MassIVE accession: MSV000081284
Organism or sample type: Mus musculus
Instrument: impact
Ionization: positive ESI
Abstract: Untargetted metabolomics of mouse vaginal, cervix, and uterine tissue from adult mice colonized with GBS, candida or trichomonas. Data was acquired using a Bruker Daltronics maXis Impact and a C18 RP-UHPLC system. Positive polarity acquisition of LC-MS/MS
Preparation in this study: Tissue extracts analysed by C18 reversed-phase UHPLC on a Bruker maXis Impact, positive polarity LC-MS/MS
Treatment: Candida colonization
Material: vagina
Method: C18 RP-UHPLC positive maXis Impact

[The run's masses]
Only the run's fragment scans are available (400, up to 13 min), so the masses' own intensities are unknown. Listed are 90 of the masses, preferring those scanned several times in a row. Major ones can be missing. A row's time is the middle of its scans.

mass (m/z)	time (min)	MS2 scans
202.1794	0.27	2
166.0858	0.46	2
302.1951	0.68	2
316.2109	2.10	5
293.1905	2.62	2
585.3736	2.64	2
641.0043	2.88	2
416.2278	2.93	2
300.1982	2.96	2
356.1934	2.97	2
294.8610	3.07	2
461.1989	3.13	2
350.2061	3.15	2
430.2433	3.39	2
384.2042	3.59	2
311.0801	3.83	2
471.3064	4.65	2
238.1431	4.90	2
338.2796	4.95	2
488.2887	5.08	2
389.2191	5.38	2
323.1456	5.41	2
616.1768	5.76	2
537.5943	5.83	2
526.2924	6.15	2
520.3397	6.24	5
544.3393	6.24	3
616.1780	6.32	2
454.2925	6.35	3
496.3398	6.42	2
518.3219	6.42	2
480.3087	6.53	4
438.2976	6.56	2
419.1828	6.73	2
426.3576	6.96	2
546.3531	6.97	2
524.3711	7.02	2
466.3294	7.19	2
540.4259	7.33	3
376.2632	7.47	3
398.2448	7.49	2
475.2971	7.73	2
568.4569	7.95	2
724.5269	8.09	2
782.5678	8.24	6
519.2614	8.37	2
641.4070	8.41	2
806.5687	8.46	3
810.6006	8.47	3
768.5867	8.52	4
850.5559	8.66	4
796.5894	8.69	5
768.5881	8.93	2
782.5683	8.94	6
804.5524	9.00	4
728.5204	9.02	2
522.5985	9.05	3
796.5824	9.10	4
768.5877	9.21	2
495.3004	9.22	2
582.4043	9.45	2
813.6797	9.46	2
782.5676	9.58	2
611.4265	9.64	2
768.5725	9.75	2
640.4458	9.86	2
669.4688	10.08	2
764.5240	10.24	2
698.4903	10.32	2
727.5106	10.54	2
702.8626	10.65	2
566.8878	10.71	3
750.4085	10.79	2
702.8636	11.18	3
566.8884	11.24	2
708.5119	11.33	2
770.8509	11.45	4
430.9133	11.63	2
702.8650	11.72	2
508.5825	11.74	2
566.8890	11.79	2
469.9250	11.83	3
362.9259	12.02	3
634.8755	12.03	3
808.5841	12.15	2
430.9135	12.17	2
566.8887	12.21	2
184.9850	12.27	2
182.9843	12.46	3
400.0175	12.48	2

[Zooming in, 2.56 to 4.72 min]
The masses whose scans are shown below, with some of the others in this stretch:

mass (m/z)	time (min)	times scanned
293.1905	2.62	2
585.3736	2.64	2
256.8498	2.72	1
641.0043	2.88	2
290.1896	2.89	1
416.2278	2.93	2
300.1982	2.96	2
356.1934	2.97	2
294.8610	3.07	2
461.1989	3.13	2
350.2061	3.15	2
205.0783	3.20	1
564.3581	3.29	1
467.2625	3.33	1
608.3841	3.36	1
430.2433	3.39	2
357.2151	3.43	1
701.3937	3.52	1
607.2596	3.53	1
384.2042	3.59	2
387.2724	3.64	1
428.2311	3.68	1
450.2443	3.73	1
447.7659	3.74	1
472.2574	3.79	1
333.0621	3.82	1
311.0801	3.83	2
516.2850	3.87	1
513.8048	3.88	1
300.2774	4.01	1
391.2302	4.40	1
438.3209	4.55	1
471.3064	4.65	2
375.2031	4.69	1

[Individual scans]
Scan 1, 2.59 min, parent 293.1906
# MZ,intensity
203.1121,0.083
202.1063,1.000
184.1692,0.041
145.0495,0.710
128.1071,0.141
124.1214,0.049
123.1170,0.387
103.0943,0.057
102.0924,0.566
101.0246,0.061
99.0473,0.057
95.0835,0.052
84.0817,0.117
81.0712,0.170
Small ions: 123.1170 C9H15+, 84.0817 C5H10N+. Formula: undetermined. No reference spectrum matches.

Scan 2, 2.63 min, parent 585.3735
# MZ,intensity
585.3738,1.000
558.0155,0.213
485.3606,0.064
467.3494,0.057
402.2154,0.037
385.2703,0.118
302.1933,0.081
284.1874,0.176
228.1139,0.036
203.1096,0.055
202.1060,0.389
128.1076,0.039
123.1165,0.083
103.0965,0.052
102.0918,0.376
Peaks explained: 385.2703 C20H37N2O5+, 284.1874 C15H26NO4+, 102.0918 C5H12NO+. C30H53N2O9+; most likely C30H52N2O9 as [M+H]+. No structure assigned.

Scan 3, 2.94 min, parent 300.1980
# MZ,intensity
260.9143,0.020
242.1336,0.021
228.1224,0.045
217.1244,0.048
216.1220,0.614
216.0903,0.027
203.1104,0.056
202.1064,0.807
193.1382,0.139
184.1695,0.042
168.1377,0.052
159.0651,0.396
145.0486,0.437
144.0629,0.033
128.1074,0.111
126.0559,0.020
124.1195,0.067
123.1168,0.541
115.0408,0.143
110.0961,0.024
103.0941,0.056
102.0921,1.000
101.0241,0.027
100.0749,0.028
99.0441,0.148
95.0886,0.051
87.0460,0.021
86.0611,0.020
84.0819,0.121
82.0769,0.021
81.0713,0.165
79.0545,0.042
Reads as magnesium adduct ion (MgC12H31NO4Na+).

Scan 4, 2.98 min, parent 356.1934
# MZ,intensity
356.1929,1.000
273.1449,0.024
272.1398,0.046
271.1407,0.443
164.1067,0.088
C18H27N3NaO3+; most likely C18H27N3O3 as [M+Na]+. No structure assigned. This ion alone may not settle the call.

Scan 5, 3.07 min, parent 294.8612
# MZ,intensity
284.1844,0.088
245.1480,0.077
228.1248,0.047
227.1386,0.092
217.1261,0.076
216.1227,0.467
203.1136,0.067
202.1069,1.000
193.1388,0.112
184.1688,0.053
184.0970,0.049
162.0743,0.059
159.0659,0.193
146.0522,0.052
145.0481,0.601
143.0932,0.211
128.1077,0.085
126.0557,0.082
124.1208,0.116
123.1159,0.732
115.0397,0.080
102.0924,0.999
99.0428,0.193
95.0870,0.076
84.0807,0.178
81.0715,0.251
Small ions: 84.0807 C5H10N+. Often a marker: 84.0807 (lysine or pipecolate immonium); isomers are possible. Formula: undetermined. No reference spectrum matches.

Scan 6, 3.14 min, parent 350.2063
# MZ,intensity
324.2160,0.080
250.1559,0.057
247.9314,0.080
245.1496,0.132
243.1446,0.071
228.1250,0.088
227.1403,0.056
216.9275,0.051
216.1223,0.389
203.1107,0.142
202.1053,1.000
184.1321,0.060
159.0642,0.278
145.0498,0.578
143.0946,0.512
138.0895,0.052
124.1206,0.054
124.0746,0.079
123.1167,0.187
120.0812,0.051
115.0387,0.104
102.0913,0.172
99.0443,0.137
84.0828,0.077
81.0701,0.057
C18H28N3O4+; most likely C18H27N3O4 as [M+H]+. No structure assigned. This scan alone may not settle the call.
Possible structures for C18H27N3O4 [M+H]+ (probability):
- Leu-Ala-Phe, CC(C)CC(N)C(=O)NC(C)C(=O)NC(Cc1ccccc1)C(=O)O: 5%
- Phe-Ala-Ile, CCC(C)C(NC(=O)C(C)NC(=O)C(N)Cc1ccccc1)C(=O)O: 5%
- Phe-Ile-Ala, CCC(C)C(NC(=O)C(N)Cc1ccccc1)C(=O)NC(C)C(=O)O: 4%
- Ala-Phe-Leu, CC(C)CC(NC(=O)C(Cc1ccccc1)NC(=O)C(C)N)C(=O)O: 3%
- Phe-Leu-Ala, CC(C)CC(NC(=O)C(N)Cc1ccccc1)C(=O)NC(C)C(=O)O: 3%
- none of these: 80%

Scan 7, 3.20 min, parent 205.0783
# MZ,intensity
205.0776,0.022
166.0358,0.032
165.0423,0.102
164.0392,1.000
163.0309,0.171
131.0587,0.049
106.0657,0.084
Losses from the precursor: C3H6 to 163.0309. Tentative composition C11H13N2S+. This scan alone may not settle the call.

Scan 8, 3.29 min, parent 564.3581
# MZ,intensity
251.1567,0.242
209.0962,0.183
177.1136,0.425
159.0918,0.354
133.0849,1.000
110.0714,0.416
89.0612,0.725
The ion is C24H54NO13+. This scan alone may not settle the call.

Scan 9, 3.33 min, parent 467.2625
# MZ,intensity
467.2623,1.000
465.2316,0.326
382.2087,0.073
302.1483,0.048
Tentative composition C24H36N4NaO4+. This scan alone may not settle the call.

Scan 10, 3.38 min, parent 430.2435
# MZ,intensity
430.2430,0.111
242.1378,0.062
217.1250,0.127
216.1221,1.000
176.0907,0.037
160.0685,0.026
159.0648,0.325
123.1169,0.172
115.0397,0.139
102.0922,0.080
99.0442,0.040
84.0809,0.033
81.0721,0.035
Assigned ions: 242.1378 C12H20NO4+, 216.1221 C10H18NO4+, 159.0648 C7H11O4+, 123.1169 C9H15+, 115.0397 C5H7O3+, 102.0922 C5H12NO+. Likely COC(=O)CCC(=O)OCCN1C(C)(C)CC(OC(=O)CCC(=O)OC)CC1(C)C (C21H35NO8, [M+H]+).
Possible structures for C21H35NO8 [M+H]+ (probability):
- COC(=O)CCC(=O)OCCN1C(C)(C)CC(OC(=O)CCC(=O)OC)CC1(C)C: 78%
- none of these: 22%

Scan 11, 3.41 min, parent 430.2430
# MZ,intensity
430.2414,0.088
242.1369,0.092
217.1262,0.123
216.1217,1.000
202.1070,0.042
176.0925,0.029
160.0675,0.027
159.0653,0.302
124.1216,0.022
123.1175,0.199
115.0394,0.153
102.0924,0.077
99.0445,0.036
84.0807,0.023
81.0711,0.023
Fragments: 216.1217 C10H18NO4+, 202.1070 C9H16NO4+, 159.0653 C7H11O4+, 123.1175 C9H15+, 115.0394 C5H7O3+. Likely COC(=O)CCC(=O)OCCN1C(C)(C)CC(OC(=O)CCC(=O)OC)CC1(C)C (C21H35NO8, [M+H]+).
Possible structures for C21H35NO8 [M+H]+ (probability):
- COC(=O)CCC(=O)OCCN1C(C)(C)CC(OC(=O)CCC(=O)OC)CC1(C)C: 78%
- none of these: 22%

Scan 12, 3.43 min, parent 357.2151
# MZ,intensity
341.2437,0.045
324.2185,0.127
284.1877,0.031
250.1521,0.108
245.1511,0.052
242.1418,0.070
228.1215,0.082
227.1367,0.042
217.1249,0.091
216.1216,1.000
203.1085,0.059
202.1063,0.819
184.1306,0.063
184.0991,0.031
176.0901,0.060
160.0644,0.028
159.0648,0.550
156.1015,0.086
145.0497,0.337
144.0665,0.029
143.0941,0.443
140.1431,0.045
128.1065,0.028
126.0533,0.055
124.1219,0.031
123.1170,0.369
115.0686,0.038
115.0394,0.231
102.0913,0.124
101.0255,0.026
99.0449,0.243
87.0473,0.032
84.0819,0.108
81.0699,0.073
Reads as magnesium adduct ion (MgC17H34N2O2Cl+).

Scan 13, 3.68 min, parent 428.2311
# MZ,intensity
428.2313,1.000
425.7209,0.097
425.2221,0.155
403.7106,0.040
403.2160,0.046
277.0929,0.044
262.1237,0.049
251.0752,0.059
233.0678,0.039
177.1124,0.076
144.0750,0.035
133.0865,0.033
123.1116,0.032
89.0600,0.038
Small ions: 133.0865 C6H13O3+, 89.0600 C4H9O2+. Often a marker: 133.0865 (polyethylene glycol unit), 89.0600 (polyethylene glycol unit); isomers are possible. Formula: undetermined. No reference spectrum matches.

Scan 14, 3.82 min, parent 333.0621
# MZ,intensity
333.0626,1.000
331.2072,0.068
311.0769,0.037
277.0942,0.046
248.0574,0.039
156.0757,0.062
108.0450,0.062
Tentative composition C12H14N4NaO4S+. This scan alone may not settle the call.

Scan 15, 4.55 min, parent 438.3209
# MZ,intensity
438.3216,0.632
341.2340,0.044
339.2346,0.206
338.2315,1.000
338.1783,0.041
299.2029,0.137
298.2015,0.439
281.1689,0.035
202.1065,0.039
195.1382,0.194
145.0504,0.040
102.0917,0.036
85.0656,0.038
Formula candidates: C25H44NO5+ 0.80. If C25H44NO5+: peaks explained: 338.2315 C19H32NO4+, 298.2015 C16H28NO4+. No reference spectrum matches.

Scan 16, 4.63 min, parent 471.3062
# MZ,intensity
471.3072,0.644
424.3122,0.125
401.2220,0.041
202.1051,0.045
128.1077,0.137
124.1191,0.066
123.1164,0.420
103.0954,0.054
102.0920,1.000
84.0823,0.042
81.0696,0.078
Assigned ions: 128.1077 C7H14NO+, 123.1164 C9H15+, 102.0920 C5H12NO+. C24H43N2O7+; most likely C24H42N2O7 as [M+H]+. No structure assigned.

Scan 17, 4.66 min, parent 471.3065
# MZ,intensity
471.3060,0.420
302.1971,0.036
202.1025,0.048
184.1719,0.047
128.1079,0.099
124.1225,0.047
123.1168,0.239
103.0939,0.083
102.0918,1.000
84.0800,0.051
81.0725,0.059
Peaks explained: 128.1079 C7H14NO+, 123.1168 C9H15+, 102.0918 C5H12NO+. C24H43N2O7+; most likely C24H42N2O7 as [M+H]+. No structure assigned.

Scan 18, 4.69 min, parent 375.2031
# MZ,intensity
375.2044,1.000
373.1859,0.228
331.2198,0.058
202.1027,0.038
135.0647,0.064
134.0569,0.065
The ion is C22H28N2NaO2+. This ion alone may not settle the call.

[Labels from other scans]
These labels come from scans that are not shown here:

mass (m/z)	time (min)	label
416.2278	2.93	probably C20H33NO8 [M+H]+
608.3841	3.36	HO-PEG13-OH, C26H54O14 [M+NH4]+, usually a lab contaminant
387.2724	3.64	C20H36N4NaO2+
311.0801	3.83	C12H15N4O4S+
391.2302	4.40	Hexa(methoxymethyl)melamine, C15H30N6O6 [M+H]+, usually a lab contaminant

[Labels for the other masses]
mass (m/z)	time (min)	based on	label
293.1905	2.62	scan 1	unknown
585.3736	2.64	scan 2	probably C30H52N2O9 [M+H]+
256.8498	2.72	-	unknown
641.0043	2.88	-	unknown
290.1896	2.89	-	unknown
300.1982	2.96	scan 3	probably a magnesium adduct ion
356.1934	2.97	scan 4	probably C18H27N3O3 [M+Na]+
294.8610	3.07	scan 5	unknown
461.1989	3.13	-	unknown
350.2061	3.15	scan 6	probably C18H27N3O4 [M+H]+
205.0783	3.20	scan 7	tentatively C11H13N2S+
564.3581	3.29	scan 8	probably C24H54NO13+
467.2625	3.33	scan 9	tentatively C24H36N4NaO4+
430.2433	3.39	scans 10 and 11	likely COC(=O)CCC(=O)OCCN1C(C)(C)CC(OC(=O)CCC(=O)OC)CC1(C)C, C21H35NO8 [M+H]+, usually a lab contaminant
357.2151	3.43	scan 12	probably a magnesium adduct ion
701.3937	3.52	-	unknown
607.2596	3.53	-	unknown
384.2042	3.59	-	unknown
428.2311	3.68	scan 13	unknown
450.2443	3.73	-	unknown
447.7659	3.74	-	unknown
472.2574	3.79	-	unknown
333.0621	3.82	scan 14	tentatively C12H14N4NaO4S+
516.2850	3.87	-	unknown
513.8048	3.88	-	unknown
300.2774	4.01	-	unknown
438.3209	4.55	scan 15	unknown
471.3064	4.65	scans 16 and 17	probably C24H42N2O7 [M+H]+
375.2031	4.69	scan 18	probably C22H28N2NaO2+